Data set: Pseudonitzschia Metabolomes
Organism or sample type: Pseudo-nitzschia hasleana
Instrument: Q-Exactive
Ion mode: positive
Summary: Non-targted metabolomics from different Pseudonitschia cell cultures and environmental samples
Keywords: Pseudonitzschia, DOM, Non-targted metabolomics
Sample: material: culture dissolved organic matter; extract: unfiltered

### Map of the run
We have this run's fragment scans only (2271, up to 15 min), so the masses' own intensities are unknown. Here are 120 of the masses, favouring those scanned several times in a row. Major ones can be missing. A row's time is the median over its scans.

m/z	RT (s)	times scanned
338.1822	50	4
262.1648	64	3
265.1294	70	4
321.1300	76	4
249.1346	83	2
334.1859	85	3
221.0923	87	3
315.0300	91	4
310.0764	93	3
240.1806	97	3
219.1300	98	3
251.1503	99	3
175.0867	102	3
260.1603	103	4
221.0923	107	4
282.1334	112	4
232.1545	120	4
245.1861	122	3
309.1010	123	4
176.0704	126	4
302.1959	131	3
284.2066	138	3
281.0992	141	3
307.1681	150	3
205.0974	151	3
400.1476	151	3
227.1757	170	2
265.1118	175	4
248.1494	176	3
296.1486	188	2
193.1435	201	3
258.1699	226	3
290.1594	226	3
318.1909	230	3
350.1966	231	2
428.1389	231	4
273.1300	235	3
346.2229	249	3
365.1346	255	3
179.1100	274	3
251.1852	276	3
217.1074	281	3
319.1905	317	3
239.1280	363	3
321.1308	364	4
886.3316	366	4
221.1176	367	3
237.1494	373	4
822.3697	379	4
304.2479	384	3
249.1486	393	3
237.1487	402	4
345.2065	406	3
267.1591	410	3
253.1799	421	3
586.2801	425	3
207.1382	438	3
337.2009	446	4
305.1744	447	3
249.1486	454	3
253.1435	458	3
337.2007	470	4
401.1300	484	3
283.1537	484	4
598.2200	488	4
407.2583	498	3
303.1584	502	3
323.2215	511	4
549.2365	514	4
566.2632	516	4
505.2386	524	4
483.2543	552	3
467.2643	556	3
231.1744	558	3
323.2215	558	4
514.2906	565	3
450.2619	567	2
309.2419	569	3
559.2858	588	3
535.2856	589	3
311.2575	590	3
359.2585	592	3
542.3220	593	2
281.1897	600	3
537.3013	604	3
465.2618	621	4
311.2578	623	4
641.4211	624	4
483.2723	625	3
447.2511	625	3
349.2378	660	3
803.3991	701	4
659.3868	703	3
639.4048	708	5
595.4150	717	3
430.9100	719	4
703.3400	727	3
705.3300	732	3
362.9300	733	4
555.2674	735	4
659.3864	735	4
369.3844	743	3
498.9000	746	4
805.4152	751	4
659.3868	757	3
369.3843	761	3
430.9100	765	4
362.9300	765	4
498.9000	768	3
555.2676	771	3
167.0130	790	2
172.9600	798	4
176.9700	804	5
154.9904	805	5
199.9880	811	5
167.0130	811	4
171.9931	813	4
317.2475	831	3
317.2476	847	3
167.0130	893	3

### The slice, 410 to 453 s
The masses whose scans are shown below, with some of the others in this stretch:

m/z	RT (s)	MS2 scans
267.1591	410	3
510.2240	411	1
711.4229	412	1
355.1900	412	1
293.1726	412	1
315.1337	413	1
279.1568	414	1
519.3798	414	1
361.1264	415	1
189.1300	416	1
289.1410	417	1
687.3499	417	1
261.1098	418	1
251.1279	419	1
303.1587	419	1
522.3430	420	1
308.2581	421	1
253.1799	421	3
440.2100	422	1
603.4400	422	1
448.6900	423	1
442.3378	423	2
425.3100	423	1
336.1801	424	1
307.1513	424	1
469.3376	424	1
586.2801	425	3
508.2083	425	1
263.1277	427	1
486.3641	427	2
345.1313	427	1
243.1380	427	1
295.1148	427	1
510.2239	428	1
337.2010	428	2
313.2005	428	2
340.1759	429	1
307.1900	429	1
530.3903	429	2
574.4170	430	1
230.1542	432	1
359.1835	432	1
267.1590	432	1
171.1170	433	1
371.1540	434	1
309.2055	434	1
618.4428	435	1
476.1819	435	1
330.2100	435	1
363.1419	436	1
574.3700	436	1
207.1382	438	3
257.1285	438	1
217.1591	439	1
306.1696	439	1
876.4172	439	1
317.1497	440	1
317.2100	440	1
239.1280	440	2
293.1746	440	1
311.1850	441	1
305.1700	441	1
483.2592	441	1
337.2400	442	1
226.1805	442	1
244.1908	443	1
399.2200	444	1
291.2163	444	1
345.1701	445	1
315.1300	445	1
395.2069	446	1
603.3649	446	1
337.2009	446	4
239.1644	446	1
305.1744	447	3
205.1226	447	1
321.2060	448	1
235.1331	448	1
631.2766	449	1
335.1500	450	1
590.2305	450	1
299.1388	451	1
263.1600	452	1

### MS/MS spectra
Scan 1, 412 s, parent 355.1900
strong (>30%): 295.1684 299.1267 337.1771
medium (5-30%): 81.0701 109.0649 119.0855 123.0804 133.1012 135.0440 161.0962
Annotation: Mass differences fit C4H8 to 299.1267, C2H4O2 to 295.1684. Assigned product ions: 123.0804 C8H11O+, 109.0649 C7H9O+. Tentative composition C22H27O4+.
Candidates for C22H28O5 [M+H-H2O]+, with the chance of each:
- meprednisone, CC1CC2C3CCC4=CC(=O)C=CC4(C)C3C(=O)CC2(C)C1(O)C(=O)CO 0.11
- not listed 0.89

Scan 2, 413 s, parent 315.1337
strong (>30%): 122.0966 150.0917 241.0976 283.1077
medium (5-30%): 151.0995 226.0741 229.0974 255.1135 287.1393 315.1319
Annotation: Mass differences fit CO to 287.1393, CH4O to 283.1077, C2H4O2 to 255.1135. Tentative composition C17H19N2O4+. This scan alone may not settle the call.

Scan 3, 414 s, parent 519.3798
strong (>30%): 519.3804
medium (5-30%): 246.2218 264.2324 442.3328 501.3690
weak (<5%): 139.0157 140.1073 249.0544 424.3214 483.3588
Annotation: Peaks explained: 501.3690 C30H49N2O4+, 442.3328 C28H44NO3+, 264.2324 C17H30NO+, 246.2218 C17H28N+. The ion is C30H51N2O5+.

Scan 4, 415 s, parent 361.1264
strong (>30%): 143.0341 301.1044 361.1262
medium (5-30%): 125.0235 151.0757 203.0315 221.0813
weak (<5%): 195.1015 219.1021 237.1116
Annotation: Mass differences fit C2H4O2 to 301.1044. Tentative composition C17H22NaO7+. This scan alone may not settle the call.
Candidates for C17H22O7 [M+Na]+, with the chance of each:
- 15-Acetyldeoxynivalenol, CC(=O)OCC12C(C=C(C)C(=O)C1O)OC1C(O)CC2(C)C12CO2 0.19
- 1-Peroxyferolide, C=C1CC(OC(C)=O)C2C(=C)C(=O)OC2C2OC2(C)CCC1OO 0.08
- CC(=O)OC1CC(C)(O)C23OC2C2OC2(C)C3C2OC(=O)C(C)C12 0.03
- not listed 0.70

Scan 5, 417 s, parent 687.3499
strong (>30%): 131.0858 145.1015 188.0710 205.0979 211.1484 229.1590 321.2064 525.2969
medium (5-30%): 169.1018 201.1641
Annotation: Mass differences fit C6H10O5 to 525.2969. Small ions: 169.1018 C13H13+, 145.1015 C11H13+, 131.0858 C10H11+. Tentative formulas, best first: C36H51N2O11+, score 0.11.

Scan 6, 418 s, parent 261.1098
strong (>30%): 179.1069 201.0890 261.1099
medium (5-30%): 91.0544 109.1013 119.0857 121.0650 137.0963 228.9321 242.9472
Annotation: Fragment formulas: 201.0890 C11H14NaO2+, 179.1069 C11H15O2+, 137.0963 C9H13O+, 121.0650 C8H9O+. C13H18NaO4+; most likely C13H18O4 as [M+Na]+. No structure assigned.

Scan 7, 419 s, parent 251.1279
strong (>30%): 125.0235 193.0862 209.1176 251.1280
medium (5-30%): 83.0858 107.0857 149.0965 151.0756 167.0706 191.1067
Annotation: The ion is C14H19O4+.

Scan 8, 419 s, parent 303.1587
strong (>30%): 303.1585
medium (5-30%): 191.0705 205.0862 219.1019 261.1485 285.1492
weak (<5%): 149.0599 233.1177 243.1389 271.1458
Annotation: Assigned ions: 285.1492 C18H21O3+, 261.1485 C16H21O3+, 233.1177 C14H17O3+, 219.1019 C13H15O3+, 205.0862 C12H13O3+, 191.0705 C11H11O3+. Tentative composition C18H23O4+.

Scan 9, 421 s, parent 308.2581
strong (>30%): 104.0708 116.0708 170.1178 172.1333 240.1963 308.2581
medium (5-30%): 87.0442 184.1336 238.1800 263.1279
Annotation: Fragment formulas: 240.1963 C14H26NO2+, 104.0708 C4H10NO2+. The ion is C19H34NO2+.

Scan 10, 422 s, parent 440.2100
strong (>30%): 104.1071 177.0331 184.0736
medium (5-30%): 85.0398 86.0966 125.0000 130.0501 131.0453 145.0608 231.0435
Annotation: Small ions: 145.0608 C5H9N2O3+, 130.0501 C5H8NO3+, 104.1071 C5H14NO+, 86.0966 C5H12N+, 85.0398 C3H5N2O+. Possible markers: 104.1071 (choline).

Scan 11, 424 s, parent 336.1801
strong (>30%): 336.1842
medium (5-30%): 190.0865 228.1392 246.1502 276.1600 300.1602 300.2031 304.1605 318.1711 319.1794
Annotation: Mass differences fit HCl to 300.2031, 2 H2O to 300.1602, C2H4O2 to 276.1600.

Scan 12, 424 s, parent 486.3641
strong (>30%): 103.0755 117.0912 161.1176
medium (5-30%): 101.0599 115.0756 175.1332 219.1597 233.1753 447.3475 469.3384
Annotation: C23H52NO9+; most likely C23H48O9 as [M+NH4]+. No structure assigned.

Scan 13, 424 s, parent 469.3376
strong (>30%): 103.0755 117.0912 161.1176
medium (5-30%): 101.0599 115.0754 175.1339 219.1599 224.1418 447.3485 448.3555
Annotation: Comes out with scan 12, and together they fit one molecule, C23H48O9, as [M+NH4]+ there and [M+H]+ here. The ion is then C23H49O9+.
Candidates for C23H48O9 [M+H]+, with the chance of each:
- CCOCC(O)COC(C)COC(C)COC(C)COC(C)COC(C)COC(C)CO 0.10
- CC(O)COC(C)COC(C)COC(C)COC(C)COC(C)COC(C)COCCO (in silico) 0.09
- CC(CO)OCC(C)OCC(C)OCC(C)OCC(C)OCC(C)OCC(C)OCCO (in silico) 0.07
- not listed 0.74

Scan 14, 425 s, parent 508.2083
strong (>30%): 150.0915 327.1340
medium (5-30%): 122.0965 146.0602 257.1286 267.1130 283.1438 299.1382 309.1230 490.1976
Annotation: Assigned product ions: 327.1340 C18H19N2O4+, 283.1438 C17H19N2O2+, 150.0915 C9H12NO+. C27H30N3O7+; most likely C27H29N3O7 as [M+H]+. No structure assigned. Likely class: Tetrapyrroles and derivatives.

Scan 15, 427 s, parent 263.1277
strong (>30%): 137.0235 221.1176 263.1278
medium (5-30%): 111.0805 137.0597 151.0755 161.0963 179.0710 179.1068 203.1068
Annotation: Peaks explained: 221.1176 C13H17O3+, 179.1068 C11H15O2+, 137.0235 C7H5O3+. The ion is C15H19O4+.

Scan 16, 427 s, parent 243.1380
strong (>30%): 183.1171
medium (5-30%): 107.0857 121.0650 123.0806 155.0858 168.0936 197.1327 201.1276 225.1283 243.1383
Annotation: The ion is C16H19O2+.

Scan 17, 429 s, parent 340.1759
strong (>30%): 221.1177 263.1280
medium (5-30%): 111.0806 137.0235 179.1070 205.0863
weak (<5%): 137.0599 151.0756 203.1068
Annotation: Assigned ions: 263.1280 C15H19O4+, 221.1177 C13H17O3+, 137.0235 C7H5O3+. C17H26NO6+; most likely C17H22O6 as [M+NH4]+. No structure assigned.

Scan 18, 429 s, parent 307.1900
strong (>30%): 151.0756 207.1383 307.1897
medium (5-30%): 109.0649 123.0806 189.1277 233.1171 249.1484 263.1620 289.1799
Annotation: Assigned ions: 207.1383 C13H19O2+, 189.1277 C13H17O+, 151.0756 C9H11O2+. The ion is C18H27O4+.

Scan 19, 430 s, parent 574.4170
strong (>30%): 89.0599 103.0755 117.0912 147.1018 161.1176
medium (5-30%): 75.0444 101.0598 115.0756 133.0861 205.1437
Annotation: Assigned product ions: 161.1176 C8H17O3+, 147.1018 C7H15O3+, 103.0755 C5H11O2+, 89.0599 C4H9O2+. C27H60NO11+; most likely C27H56O11 as [M+NH4]+. No structure assigned. Likely class: Organooxygen compounds.

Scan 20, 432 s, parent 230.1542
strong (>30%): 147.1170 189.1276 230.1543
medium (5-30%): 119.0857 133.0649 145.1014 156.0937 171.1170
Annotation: Assigned product ions: 189.1276 C13H17O+, 171.1170 C13H15+, 147.1170 C11H15+, 145.1014 C11H13+, 133.0649 C9H9O+, 119.0857 C9H11+. The ion is C15H20NO+.

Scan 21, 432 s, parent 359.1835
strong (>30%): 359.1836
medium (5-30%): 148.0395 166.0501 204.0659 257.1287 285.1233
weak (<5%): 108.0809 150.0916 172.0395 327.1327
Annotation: The ion is C19H28NaO5+. This ion alone may not settle the call.

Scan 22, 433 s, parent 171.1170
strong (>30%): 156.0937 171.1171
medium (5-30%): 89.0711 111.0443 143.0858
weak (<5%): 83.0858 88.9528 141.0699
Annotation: Fragment formulas: 143.0858 C11H11+, 141.0699 C11H9+, 83.0858 C6H11+. The ion is C13H15+.

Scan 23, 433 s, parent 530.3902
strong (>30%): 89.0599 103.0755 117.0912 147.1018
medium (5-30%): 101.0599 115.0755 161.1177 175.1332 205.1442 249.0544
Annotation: Peaks explained: 103.0755 C5H11O2+, 89.0599 C4H9O2+. C25H56NO10+; most likely C25H52O10 as [M+NH4]+. No structure assigned. Likely class: Organooxygen compounds.

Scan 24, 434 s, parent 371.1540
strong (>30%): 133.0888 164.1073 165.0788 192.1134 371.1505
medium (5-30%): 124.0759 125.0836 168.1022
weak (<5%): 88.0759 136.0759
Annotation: Fragment formulas: 192.1134 C10H14N3O+, 168.1022 C9H14NO2+, 164.1073 C10H14NO+. Tentative composition C19H23N4O2S+.

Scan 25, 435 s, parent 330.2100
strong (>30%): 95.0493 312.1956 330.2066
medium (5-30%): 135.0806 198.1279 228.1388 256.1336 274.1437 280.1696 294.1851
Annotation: Small ions: 95.0493 C6H7O+.

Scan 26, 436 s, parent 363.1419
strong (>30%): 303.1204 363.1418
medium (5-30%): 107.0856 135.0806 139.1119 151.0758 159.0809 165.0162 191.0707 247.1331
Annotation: Fragment formulas: 303.1204 C15H20NaO5+, 165.0162 C6H6NaO4+. C17H24NaO7+; most likely C17H24O7 as [M+Na]+. No structure assigned.

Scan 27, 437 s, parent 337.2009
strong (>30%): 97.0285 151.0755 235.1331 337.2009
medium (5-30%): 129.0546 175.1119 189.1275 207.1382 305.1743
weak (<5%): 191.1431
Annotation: Assigned ions: 305.1743 C18H25O4+, 235.1331 C14H19O3+, 207.1382 C13H19O2+, 189.1275 C13H17O+, 151.0755 C9H11O2+, 97.0285 C5H5O2+. C19H29O5+; most likely C19H28O5 as [M+H]+. No structure assigned.

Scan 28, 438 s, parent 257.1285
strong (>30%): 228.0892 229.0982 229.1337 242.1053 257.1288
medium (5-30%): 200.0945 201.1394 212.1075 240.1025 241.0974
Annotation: Peaks explained: 229.1337 C14H17N2O+, 229.0982 C13H13N2O2+, 212.1075 C14H14NO+. The ion is C15H17N2O2+.

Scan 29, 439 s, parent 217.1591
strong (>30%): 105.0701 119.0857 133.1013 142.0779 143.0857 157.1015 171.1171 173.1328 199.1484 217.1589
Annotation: Fragments: 157.1015 C12H13+, 143.0857 C11H11+, 119.0857 C9H11+, 105.0701 C8H9+. The ion is C15H21O+.

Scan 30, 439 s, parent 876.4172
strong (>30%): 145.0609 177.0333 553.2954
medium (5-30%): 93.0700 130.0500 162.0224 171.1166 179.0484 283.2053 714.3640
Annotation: Mass differences fit C6H10O5 to 714.3640. Small ions: 171.1166 C13H15+, 145.0609 C5H9N2O3+, 130.0500 C5H8NO3+, 93.0700 C7H9+.

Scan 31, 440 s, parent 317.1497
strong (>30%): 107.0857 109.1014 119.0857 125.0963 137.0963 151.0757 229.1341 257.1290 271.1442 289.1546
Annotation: Assigned ions: 229.1341 C14H17N2O+, 109.1014 C8H13+. Tentative composition C17H21N2O4+.

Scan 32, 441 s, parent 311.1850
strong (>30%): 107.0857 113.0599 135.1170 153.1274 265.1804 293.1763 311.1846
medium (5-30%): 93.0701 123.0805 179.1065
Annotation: Assigned ions: 265.1804 C16H25O3+, 179.1065 C11H15O2+, 153.1274 C10H17O+, 135.1170 C10H15+, 113.0599 C6H9O2+, 107.0857 C8H11+. The ion is C17H27O5+.

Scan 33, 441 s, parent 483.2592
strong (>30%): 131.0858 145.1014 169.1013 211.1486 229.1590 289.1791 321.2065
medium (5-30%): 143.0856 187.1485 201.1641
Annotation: Fragment formulas: 321.2065 C19H29O4+, 229.1590 C16H21O+, 211.1486 C16H19+, 145.1014 C11H13+. The ion is C25H39O9+.

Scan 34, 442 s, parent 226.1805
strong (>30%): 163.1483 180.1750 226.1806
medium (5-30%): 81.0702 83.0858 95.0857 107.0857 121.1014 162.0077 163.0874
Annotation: Fragment formulas: 180.1750 C12H22N+, 163.1483 C12H19+. The ion is C13H24NO2+.

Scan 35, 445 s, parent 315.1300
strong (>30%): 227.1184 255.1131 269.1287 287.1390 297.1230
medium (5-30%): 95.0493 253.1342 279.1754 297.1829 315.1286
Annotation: Small ions: 95.0493 C6H7O+.

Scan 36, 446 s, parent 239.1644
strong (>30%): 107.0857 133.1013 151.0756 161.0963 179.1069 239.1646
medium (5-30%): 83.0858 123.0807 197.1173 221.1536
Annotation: Assigned product ions: 179.1069 C11H15O2+, 151.0756 C9H11O2+, 107.0857 C8H11+. The ion is C14H23O3+.

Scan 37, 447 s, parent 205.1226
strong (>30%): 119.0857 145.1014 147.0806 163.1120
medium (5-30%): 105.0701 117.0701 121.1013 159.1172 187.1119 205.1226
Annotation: Peaks explained: 163.1120 C11H15O+, 147.0806 C10H11O+, 145.1014 C11H13+, 121.1013 C9H13+, 119.0857 C9H11+, 105.0701 C8H9+. The ion is C13H17O2+.

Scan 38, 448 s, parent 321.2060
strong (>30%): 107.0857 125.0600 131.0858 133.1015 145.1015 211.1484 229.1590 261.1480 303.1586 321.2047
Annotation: Assigned product ions: 261.1480 C16H21O3+, 229.1590 C16H21O+, 211.1484 C16H19+, 145.1015 C11H13+. C19H29O4+; most likely C19H28O4 as [M+H]+. No structure assigned.

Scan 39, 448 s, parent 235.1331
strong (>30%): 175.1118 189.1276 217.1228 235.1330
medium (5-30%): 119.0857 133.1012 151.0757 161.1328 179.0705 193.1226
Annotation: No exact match. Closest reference: Terrecyclic Acid, C=C1C(=O)CC2C3CCC(C(=O)O)C12CC3(C)C ([M+H]+ 249.1485), shifted by -14.0157 (-CH2). (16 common, 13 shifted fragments) Likely C14H18O3, observed as [M+H]+. The link is tentative.

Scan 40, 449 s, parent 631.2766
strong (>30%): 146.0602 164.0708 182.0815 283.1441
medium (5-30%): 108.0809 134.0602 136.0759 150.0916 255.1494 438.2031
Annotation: Fragment formulas: 283.1441 C17H19N2O2+, 146.0602 C9H8NO+. C34H39N4O8+; most likely C34H38N4O8 as [M+H]+. No structure assigned. Likely class: Tetrapyrroles and derivatives.
Candidates for C34H38N4O8 [M+H]+, with the chance of each:
- Brassica napus non-fluorescent chlorophyll catabolite 3, C=CC1=C(C)C(Cc2[nH]c(C3c4[nH]c(Cc5[nH]c(C=O)c(C)c5CCO)c(C)c4C(=O)C3C(=O)O)c(CCC(=O)O)c2C)NC1=O 0.13
- CCc1c(Cc2[nH]c3c(c2C)C(=O)C(C(=O)O)C3c2[nH]c(CC3NC(=O)C(C4CO4)=C3C)c(C)c2CCC(=O)O)[nH]c(C=O)c1C (in silico) 0.11
- not listed 0.76

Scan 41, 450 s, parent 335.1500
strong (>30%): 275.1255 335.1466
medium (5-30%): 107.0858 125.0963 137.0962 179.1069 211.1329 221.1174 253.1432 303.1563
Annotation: Small ions: 137.0962 C9H13O+, 125.0963 C8H13O+, 107.0858 C8H11+.

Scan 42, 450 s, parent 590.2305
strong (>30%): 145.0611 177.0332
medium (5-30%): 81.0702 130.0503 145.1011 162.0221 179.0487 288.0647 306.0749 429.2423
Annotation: Small ions: 145.1011 C11H13+, 145.0611 C5H9N2O3+, 130.0503 C5H8NO3+, 81.0702 C6H9+.

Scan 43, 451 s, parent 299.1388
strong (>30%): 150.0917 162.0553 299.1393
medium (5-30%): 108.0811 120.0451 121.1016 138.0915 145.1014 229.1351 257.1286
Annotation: The ion is C17H19N2O3+.

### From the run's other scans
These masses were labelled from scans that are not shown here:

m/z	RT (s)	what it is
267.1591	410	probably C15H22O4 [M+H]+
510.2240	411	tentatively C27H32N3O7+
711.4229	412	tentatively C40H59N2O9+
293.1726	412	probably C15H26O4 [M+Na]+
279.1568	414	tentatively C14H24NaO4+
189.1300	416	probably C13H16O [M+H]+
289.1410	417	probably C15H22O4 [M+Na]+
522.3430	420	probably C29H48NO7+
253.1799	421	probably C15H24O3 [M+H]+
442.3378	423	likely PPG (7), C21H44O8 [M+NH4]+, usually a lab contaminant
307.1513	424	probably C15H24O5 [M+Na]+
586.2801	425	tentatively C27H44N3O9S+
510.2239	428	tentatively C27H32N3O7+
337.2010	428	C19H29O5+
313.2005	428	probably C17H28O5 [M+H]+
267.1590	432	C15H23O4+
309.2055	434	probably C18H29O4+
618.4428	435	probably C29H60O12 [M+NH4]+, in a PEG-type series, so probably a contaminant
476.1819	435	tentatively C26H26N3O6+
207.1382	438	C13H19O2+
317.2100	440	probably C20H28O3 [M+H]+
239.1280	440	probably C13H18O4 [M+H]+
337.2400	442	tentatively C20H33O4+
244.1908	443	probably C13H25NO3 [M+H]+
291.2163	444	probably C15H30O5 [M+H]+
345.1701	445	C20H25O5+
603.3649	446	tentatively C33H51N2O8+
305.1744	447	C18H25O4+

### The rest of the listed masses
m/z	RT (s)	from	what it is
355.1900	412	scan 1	tentatively C22H27O4+
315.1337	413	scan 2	tentatively C17H19N2O4+
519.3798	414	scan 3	C30H51N2O5+
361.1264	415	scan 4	tentatively C17H22NaO7+
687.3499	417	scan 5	no label
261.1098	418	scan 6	probably C13H18O4 [M+Na]+
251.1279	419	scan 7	C14H19O4+
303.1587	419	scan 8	tentatively C18H23O4+
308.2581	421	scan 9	C19H34NO2+
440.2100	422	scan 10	no label
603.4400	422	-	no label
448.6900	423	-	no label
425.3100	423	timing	probably [M+H]+ of the molecule that gives 442.3378 (likely PPG (7)), usually a lab contaminant
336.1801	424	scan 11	no label
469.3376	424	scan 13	probably C23H48O9 [M+H]+
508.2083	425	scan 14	probably C27H29N3O7 [M+H]+
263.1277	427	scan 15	C15H19O4+
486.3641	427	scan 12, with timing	probably [M+NH4]+ of the molecule that gives 469.3376 (C23H48O9)
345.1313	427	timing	probably [M+Na]+ of the molecule that gives 340.1759 (C17H22O6)
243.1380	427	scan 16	C16H19O2+
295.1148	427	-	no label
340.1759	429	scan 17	probably C17H22O6 [M+NH4]+
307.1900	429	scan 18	C18H27O4+
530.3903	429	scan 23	probably C25H52O10 [M+NH4]+, in a PEG-type series, so probably a contaminant
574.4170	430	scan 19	probably C27H56O11 [M+NH4]+, in a PEG-type series, so probably a contaminant
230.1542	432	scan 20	C15H20NO+
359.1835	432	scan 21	probably C19H28NaO5+
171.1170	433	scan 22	C13H15+
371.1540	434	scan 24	tentatively C19H23N4O2S+
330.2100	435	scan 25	no label
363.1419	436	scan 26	probably C17H24O7 [M+Na]+
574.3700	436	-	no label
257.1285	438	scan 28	C15H17N2O2+
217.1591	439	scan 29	C15H21O+
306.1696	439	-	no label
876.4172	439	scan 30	no label
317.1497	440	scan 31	tentatively C17H21N2O4+
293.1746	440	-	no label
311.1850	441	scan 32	C17H27O5+
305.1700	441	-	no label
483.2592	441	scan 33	C25H39O9+
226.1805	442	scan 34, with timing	probably [M+H-H2O]+ of the molecule that gives 244.1908 (C13H25NO3)
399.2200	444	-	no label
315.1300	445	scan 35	no label
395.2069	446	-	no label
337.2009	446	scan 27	probably C19H28O5 [M+H]+
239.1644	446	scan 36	C14H23O3+
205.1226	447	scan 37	C13H17O2+
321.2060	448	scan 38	probably C19H28O4 [M+H]+
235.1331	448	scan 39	probably C14H18O3 [M+H]+
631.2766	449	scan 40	probably C34H38N4O8 [M+H]+
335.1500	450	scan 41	no label
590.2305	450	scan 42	no label
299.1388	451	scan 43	C17H19N2O3+
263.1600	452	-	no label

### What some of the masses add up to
- At 423 s, 2 masses probably come from one molecule, likely PPG (7) (C21H44O8), usually a lab contaminant: 442.3378 [M+NH4]+ and 425.3100 [M+H]+.
- At 424 s, 2 masses probably come from one molecule, C23H48O9: 469.3376 [M+H]+ and 486.3641 [M+NH4]+.
- At 429 s, 2 masses probably come from one molecule, C17H22O6: 340.1759 [M+NH4]+ and 345.1313 [M+Na]+.
- At 443 s, 2 masses probably come from one molecule, C13H25NO3: 244.1908 [M+H]+ and 226.1805 [M+H-H2O]+.